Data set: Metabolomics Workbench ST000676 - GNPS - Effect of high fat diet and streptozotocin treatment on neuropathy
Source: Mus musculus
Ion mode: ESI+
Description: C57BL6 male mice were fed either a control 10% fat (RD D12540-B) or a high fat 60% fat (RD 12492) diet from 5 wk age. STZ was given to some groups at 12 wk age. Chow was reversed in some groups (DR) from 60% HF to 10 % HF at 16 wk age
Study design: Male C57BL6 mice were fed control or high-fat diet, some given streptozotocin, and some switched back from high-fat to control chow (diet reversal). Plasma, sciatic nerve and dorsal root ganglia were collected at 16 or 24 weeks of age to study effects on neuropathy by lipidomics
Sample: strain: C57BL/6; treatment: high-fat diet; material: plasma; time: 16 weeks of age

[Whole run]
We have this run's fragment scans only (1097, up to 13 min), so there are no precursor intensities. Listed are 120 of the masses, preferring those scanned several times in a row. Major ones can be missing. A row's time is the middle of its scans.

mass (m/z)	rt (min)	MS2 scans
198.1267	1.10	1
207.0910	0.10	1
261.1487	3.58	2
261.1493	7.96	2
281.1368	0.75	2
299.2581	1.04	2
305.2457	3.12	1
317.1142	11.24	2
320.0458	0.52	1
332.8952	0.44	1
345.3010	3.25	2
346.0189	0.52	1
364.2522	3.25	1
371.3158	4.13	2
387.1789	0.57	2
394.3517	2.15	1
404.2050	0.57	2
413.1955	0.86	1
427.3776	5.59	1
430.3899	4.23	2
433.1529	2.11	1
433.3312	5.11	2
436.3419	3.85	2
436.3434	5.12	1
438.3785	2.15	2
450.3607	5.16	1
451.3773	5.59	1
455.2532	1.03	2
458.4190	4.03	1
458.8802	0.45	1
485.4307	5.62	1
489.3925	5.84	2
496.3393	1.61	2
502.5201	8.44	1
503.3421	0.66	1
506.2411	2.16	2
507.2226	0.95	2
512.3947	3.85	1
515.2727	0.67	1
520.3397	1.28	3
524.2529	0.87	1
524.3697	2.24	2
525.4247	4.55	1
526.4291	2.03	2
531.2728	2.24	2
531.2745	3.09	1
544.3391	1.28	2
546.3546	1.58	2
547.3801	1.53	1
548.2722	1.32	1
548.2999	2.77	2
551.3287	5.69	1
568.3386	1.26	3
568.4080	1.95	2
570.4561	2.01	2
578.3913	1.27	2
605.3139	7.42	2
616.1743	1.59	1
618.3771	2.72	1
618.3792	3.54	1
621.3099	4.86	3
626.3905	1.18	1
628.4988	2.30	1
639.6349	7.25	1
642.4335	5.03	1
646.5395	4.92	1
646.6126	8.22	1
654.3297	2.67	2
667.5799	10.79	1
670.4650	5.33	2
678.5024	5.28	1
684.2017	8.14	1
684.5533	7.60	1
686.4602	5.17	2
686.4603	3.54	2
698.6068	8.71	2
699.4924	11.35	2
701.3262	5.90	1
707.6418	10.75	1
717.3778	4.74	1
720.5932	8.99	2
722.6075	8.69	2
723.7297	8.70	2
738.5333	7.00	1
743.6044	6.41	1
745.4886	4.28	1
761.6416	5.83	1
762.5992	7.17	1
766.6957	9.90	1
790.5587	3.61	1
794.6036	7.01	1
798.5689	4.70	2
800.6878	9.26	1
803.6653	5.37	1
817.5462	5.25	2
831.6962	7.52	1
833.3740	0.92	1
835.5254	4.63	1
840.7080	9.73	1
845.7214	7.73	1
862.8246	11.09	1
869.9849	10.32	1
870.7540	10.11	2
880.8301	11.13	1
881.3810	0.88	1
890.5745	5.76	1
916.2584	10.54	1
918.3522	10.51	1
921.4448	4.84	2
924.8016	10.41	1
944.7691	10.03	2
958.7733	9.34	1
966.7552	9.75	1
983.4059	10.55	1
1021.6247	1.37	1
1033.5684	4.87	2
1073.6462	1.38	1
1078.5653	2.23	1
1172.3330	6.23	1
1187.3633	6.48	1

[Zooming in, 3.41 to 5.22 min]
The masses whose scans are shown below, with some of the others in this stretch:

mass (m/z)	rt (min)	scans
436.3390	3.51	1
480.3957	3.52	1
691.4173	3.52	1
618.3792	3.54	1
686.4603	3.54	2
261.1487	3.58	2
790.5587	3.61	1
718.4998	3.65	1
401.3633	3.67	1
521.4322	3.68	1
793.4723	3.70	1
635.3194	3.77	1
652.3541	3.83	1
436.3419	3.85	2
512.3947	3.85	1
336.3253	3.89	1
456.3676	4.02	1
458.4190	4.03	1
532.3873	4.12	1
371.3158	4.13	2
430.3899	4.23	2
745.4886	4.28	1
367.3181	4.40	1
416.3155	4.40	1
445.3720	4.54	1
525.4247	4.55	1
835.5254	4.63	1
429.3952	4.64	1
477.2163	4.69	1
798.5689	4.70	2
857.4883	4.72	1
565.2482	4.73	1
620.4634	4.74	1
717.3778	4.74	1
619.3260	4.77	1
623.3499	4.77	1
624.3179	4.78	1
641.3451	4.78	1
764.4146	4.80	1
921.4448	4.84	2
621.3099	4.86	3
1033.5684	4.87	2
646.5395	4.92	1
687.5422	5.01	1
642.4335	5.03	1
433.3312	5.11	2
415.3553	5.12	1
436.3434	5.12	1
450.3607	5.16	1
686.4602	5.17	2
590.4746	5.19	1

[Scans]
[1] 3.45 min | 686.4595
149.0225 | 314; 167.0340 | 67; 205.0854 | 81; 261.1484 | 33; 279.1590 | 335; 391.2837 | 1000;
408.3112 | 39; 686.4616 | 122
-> Best ion formula, uncertain: C40H64NO8+. Another ion of the same compound would help confirm this.
Assigned peaks:
  686.4616 C40H64NO8+ (precursor)
  391.2837 C24H39O4+
  279.1590 C16H23O4+
  205.0854 C12H13O3+
  167.0340 C8H7O4+
  149.0225 C8H5O3+

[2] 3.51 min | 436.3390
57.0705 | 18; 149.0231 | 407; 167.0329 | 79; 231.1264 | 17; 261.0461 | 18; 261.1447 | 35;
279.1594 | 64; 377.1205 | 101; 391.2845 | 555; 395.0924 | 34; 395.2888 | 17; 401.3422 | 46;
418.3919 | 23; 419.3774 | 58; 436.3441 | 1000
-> Likely formula C26H42O4 ([M+NH4]+, ion C26H46NO4+). Class: Benzene and substituted derivatives. A better scan would help confirm this.
Assigned peaks:
  436.3441 C26H46NO4+ (precursor)
  391.2845 C24H39O4+ (loss of C2H7N)
  279.1594 C16H23O4+ (loss of C10H23N)
  167.0329 C8H7O4+
  149.0231 C8H5O3+

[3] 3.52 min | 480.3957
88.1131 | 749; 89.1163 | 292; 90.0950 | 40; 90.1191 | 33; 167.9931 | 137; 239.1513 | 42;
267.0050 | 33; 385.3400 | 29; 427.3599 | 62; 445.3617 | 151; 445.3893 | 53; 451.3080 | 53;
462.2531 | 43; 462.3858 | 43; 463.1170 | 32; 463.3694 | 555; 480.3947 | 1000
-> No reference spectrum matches. No formula scored well. Precursor loses NH3 to 463.3694. Fragments with one fitting formula: 88.1131 C5H14N+.

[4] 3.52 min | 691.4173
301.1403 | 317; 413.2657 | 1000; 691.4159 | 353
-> Best ion formula, uncertain: C40H60NaO8+.
Assigned peaks:
  691.4159 C40H60NaO8+ (precursor)
  301.1403 C16H22NaO4+

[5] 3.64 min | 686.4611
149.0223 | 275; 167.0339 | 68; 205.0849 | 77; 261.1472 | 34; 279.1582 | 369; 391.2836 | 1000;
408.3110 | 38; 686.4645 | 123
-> Best ion formula, uncertain: C40H64NO8+. Another ion of the same compound would help confirm this.
Assigned peaks:
  686.4645 C40H64NO8+ (precursor)
  391.2836 C24H39O4+
  279.1582 C16H23O4+
  205.0849 C12H13O3+
  167.0339 C8H7O4+
  149.0223 C8H5O3+

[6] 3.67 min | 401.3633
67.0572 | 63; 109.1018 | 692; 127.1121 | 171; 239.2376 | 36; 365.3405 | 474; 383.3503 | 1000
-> Likely formula C24H48O4 ([M+H]+, ion C24H49O4+). Class: Fatty Acyls.
Assigned peaks:
  383.3503 C24H47O3+ (loss of H2O)
  365.3405 C24H45O2+ (loss of 2 H2O)
  127.1121 C8H15O+
  109.1018 C8H13+

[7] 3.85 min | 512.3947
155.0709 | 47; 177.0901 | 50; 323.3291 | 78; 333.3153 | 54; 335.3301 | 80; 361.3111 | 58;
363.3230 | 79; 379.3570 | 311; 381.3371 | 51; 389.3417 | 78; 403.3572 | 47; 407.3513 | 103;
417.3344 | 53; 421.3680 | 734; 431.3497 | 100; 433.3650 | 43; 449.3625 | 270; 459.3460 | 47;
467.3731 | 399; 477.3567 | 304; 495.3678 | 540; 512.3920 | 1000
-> Likely formula C29H50O6 ([M+NH4]+, ion C29H54NO6+).
Assigned peaks:
  512.3920 C29H54NO6+ (precursor)
  495.3678 C29H51O6+ (loss of NH3)
  477.3567 C29H49O5+ (loss of H2O + NH3)
  467.3731 C28H51O5+ (loss of CH3NO)
  459.3460 C29H47O4+ (loss of 2 H2O + NH3)
  449.3625 C28H49O4+ (loss of CH5NO2)
  433.3650 C28H49O3+ (loss of CH5NO3)
  431.3497 C28H47O3+
  421.3680 C27H49O3+ (loss of C2H5NO3)
  417.3344 C27H45O3+
  407.3513 C26H47O3+ (loss of C3H7NO3)
  403.3572 C27H47O2+ (loss of C2H7NO4)
  389.3417 C26H45O2+ (loss of C3H9NO4)
  381.3371 C24H45O3+ (loss of C5H9NO3)
  379.3570 C25H47O2+ (loss of C4H7NO4)
  363.3230 C24H43O2+ (loss of C5H11NO4)
  361.3111 C24H41O2+ (loss of C5H13NO4)
  335.3301 C23H43O+ (loss of C6H11NO5)
  333.3153 C23H41O+ (loss of C6H13NO5)
  323.3291 C22H43O+ (loss of C7H11NO5)
  177.0901 C11H13O2+
  155.0709 C8H11O3+

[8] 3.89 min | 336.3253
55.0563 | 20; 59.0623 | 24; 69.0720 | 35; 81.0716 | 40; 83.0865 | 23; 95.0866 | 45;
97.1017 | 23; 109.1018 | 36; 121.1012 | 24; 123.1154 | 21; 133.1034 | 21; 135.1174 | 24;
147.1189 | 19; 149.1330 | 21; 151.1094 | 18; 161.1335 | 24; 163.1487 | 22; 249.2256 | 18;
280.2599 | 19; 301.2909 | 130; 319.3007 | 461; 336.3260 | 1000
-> Ion formula C22H42NO+; adduct and structure open.
Assigned peaks:
  336.3260 C22H42NO+ (precursor)
  319.3007 C22H39O+ (loss of NH3)
  301.2909 C22H37+ (loss of H2O + NH3)
  163.1487 C12H19+ (loss of C10H23NO)
  161.1335 C12H17+
  149.1330 C11H17+ (loss of C11H25NO)
  135.1174 C10H15+
  121.1012 C9H13+
  109.1018 C8H13+
  97.1017 C7H13+
  95.0866 C7H11+
  83.0865 C6H11+

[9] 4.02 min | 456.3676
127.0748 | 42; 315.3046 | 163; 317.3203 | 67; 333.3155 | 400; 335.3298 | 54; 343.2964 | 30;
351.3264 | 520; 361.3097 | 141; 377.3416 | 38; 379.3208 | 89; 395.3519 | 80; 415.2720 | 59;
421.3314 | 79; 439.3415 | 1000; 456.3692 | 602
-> Likely formula C26H46O5 ([M+NH4]+, ion C26H50NO5+). Class: Fatty Acyls.
Assigned peaks:
  456.3692 C26H50NO5+ (precursor)
  439.3415 C26H47O5+ (loss of NH3)
  421.3314 C26H45O4+ (loss of H2O + NH3)
  395.3519 C25H47O3+ (loss of CH3NO2)
  379.3208 C24H43O3+ (loss of C2H7NO2)
  361.3097 C24H41O2+
  351.3264 C23H43O2+ (loss of C3H7NO3)
  335.3298 C23H43O+ (loss of C3H7NO4)
  333.3155 C23H41O+ (loss of C3H9NO4)
  317.3203 C23H41+ (loss of C3H9NO5)
  315.3046 C23H39+
  127.0748 C7H11O2+
Chance of each structure for C26H46O5 [M+NH4]+:
  CCCCCCCCCCCCCCCCCC=C1CC(CO)(COC(C)=O)OC1=O 0.46
  not listed 0.54

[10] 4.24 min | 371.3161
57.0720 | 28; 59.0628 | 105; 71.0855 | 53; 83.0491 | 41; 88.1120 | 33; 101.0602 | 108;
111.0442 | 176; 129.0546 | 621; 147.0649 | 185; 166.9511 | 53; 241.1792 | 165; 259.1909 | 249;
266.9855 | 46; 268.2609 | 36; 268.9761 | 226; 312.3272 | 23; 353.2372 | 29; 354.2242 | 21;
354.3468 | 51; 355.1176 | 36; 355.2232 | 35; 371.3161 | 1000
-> Tentatively Di(2-ethylhexyl) adipate, CCCCC(CC)COC(=O)CCCCC(=O)OCC(CC)CCCC (C22H42O4, [M+H]+). Class: Fatty Acyls.
Assigned peaks:
  371.3161 C22H43O4+ (precursor)
  259.1909 C14H27O4+ (loss of C8H16)
  241.1792 C14H25O3+ (loss of C8H18O)
  147.0649 C6H11O4+
  129.0546 C6H9O3+
  111.0442 C6H7O2+
  101.0602 C5H9O2+
  83.0491 C5H7O+
  71.0855 C5H11+
Chance of each structure for C22H42O4 [M+H]+:
  Di(2-ethylhexyl) adipate, CCCCC(CC)COC(=O)CCCCC(=O)OCC(CC)CCCC 0.55
  Dioctyl adipate, CCCCCCCCOC(=O)CCCCC(=O)OCCCCCCCC 0.12
  bis(6-methylheptyl) hexanedioate, CC(C)CCCCCOC(=O)CCCCC(=O)OCCCCCC(C)C 0.04
  not listed 0.29

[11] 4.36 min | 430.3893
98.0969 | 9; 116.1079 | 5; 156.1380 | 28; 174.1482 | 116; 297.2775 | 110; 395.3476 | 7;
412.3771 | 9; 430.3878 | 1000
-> Likely formula C25H51NO4 ([M+H]+, ion C25H52NO4+). Class: Fatty Acyls.
Assigned peaks:
  430.3878 C25H52NO4+ (precursor)
  412.3771 C25H50NO3+ (loss of H2O)
  297.2775 C19H37O2+ (loss of C6H15NO2)
  174.1482 C9H20NO2+
  156.1380 C9H18NO+
  116.1079 C6H14NO+
  98.0969 C6H12N+
Chance of each structure for C25H51NO4 [M+H]+:
  CCCCCCCCCCCCCCCC(=O)OC(C)CN(CC(C)O)CC(C)O (in silico) 0.17
  not listed 0.83

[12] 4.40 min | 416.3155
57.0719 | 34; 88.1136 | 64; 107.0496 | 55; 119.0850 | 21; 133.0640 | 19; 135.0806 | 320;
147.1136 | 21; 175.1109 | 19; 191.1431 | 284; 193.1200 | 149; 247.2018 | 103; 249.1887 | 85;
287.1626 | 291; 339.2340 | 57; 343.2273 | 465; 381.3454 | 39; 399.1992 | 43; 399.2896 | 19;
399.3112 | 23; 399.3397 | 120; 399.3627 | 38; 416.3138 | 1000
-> Ion formula C26H42NO3+; adduct and structure open. Class: Benzene and substituted derivatives.
Assigned peaks:
  416.3138 C26H42NO3+ (precursor)
  399.2896 C26H39O3+ (loss of NH3)
  343.2273 C22H31O3+ (loss of C4H11N)
  339.2340 C23H31O2+
  287.1626 C18H23O3+ (loss of C8H19N)
  191.1431 C13H19O+
  175.1109 C12H15O+
  135.0806 C9H11O+
  133.0640 C9H9O+
  119.0850 C9H11+
  107.0496 C7H7O+
Chance of each structure for C26H38O3 [M+NH4]+:
  CC(C)(C)c1ccc(OCCCOCCCOc2ccc(C(C)(C)C)cc2)cc1 (in silico) 0.11
  not listed 0.89

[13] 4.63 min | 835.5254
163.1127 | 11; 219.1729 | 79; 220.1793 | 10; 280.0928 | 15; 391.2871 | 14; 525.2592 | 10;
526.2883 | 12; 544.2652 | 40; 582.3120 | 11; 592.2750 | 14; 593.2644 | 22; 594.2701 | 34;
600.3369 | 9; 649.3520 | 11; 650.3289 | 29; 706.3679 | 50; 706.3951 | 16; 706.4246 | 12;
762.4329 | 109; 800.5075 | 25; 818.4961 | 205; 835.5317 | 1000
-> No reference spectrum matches. No formula scored well. Precursor loses NH3 to 818.4961. Fragments with one fitting formula: 163.1127 C11H15O+.

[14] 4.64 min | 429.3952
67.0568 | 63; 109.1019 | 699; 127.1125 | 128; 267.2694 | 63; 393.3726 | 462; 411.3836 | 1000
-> Likely formula C26H52O4 ([M+H]+, ion C26H53O4+). Class: Fatty Acyls.
Assigned peaks:
  411.3836 C26H51O3+ (loss of H2O)
  393.3726 C26H49O2+ (loss of 2 H2O)
  267.2694 C18H35O+ (loss of C8H18O3)
  127.1125 C8H15O+
  109.1019 C8H13+

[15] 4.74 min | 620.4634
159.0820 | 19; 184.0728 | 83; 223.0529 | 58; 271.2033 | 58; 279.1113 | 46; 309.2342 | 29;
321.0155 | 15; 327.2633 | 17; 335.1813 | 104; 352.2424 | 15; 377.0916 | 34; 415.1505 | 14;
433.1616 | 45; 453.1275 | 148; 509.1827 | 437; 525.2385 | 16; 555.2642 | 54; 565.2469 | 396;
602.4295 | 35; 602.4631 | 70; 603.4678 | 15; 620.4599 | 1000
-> Best ion formula, uncertain: C33H67NO7P+. A better scan would help confirm this.

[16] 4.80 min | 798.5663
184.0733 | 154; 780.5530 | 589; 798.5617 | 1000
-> Likely formula C44H80NO9P ([M+H]+, ion C44H81NO9P+). Class: Glycerophospholipids.
Assigned peaks:
  798.5617 C44H81NO9P+ (precursor)
  780.5530 C44H79NO8P+ (loss of H2O)
  184.0733 C5H15NO4P+

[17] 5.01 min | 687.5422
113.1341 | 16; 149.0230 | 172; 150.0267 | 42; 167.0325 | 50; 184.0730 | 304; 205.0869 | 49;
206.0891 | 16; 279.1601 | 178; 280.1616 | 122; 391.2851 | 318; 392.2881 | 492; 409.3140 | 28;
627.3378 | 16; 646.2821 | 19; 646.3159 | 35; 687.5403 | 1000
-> Level 3: SM 33:2;O2 | C38H75N2O6P | [M+H]+. Only the total of carbons and double bonds is known.
Assigned peaks:
  687.5403 C38H76N2O6P+ (precursor)
  205.0869 C12H13O3+
  184.0730 C5H15NO4P+
  149.0230 C8H5O3+

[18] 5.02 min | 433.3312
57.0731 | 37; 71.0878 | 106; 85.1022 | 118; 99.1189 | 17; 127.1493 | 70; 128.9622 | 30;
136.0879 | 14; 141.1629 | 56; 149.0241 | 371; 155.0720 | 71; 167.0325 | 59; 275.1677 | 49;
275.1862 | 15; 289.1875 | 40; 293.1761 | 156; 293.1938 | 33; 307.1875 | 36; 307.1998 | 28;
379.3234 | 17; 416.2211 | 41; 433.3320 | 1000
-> Likely formula C27H44O4 ([M+H]+, ion C27H45O4+). Class: Benzene and substituted derivatives. A better scan would help confirm this.
Assigned peaks:
  433.3320 C27H45O4+ (precursor)
  293.1761 C17H25O4+ (loss of C10H20)
  149.0241 C8H5O3+
  141.1629 C10H21+
  85.1022 C6H13+
Chance of each structure for C27H44O4 [M+H]+:
  2-O-decyl 1-O-nonyl benzene-1,2-dicarboxylate, CCCCCCCCCCOC(=O)c1ccccc1C(=O)OCCCCCCCCC 0.13
  not listed 0.87

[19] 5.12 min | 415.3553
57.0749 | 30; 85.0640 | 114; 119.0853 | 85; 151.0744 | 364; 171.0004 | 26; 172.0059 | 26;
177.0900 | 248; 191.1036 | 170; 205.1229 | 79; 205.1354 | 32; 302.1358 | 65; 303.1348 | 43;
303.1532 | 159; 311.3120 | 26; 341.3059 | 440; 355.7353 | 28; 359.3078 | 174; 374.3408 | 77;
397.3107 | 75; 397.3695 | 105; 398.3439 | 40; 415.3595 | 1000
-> Ion formula C28H47O2+; adduct and structure open. A better scan would help confirm this.

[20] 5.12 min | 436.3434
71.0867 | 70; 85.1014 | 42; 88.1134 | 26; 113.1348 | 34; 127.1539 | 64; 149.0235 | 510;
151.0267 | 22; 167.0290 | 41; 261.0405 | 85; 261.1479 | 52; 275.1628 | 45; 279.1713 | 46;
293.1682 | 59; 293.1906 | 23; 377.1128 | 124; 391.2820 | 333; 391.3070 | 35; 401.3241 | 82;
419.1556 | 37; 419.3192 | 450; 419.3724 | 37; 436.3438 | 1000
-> Ion formula C26H46NO4+; adduct and structure open. A better scan would help confirm this.

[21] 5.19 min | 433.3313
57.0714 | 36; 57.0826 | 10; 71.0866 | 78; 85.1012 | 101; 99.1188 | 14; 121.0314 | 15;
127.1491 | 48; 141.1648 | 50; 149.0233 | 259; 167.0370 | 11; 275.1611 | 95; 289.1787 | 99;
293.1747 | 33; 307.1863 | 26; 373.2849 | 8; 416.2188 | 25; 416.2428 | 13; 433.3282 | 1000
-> Likely formula C27H44O4 ([M+H]+, ion C27H45O4+). Class: Benzene and substituted derivatives.
Assigned peaks:
  433.3282 C27H45O4+ (precursor)
  293.1747 C17H25O4+ (loss of C10H20)
  289.1787 C18H25O3+ (loss of C9H20O)
  149.0233 C8H5O3+
  141.1648 C10H21+
  127.1491 C9H19+
  85.1012 C6H13+
  71.0866 C5H11+

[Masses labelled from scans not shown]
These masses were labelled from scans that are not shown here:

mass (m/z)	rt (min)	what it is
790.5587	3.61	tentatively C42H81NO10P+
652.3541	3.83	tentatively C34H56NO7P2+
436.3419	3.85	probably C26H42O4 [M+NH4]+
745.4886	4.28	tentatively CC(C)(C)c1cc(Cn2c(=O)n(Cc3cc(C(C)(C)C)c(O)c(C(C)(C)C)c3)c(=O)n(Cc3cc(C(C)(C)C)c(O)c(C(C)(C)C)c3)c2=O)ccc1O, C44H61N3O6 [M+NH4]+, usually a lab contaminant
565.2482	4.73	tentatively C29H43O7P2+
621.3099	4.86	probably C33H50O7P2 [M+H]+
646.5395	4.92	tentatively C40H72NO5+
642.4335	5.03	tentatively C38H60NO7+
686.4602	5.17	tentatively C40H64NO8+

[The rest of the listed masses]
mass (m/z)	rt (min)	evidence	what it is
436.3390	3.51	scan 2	probably C26H42O4 [M+NH4]+
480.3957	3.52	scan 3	unassigned
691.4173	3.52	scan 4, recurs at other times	tentatively C40H60NaO8+ (perhaps background, or a peak's tail)
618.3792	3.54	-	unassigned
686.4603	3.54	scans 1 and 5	tentatively C40H64NO8+
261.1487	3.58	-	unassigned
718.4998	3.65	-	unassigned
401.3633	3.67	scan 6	probably C24H48O4 [M+H]+
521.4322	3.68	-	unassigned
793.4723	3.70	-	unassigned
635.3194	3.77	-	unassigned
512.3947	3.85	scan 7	probably C29H50O6 [M+NH4]+
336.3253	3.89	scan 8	C22H42NO+
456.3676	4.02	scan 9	probably C26H46O5 [M+NH4]+
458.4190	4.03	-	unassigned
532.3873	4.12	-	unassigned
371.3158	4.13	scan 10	tentatively Di(2-ethylhexyl) adipate, C22H42O4 [M+H]+, usually a lab contaminant
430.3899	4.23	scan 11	probably C25H51NO4 [M+H]+
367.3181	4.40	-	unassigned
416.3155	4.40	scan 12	C26H42NO3+
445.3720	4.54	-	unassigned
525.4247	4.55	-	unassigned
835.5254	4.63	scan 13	unassigned
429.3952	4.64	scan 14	probably C26H52O4 [M+H]+
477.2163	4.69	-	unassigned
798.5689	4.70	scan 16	probably C44H80NO9P [M+H]+
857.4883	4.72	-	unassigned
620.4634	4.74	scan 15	tentatively C33H67NO7P+
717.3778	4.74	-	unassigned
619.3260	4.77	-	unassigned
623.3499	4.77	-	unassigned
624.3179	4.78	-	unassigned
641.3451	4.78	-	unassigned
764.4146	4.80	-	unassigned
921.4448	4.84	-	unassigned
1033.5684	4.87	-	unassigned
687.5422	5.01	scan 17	SM 33:2;O2, C38H75N2O6P [M+H]+
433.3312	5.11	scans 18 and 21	probably C27H44O4 [M+H]+
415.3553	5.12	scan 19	probably C28H47O2+
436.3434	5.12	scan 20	probably C26H46NO4+
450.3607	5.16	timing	probably [M+NH4]+ of the molecule that gives 433.3312 (C27H44O4)
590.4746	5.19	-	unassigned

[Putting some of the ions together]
- At 5.11 min, 2 masses probably come from one molecule, C27H44O4: 433.3312 [M+H]+ and 450.3607 [M+NH4]+.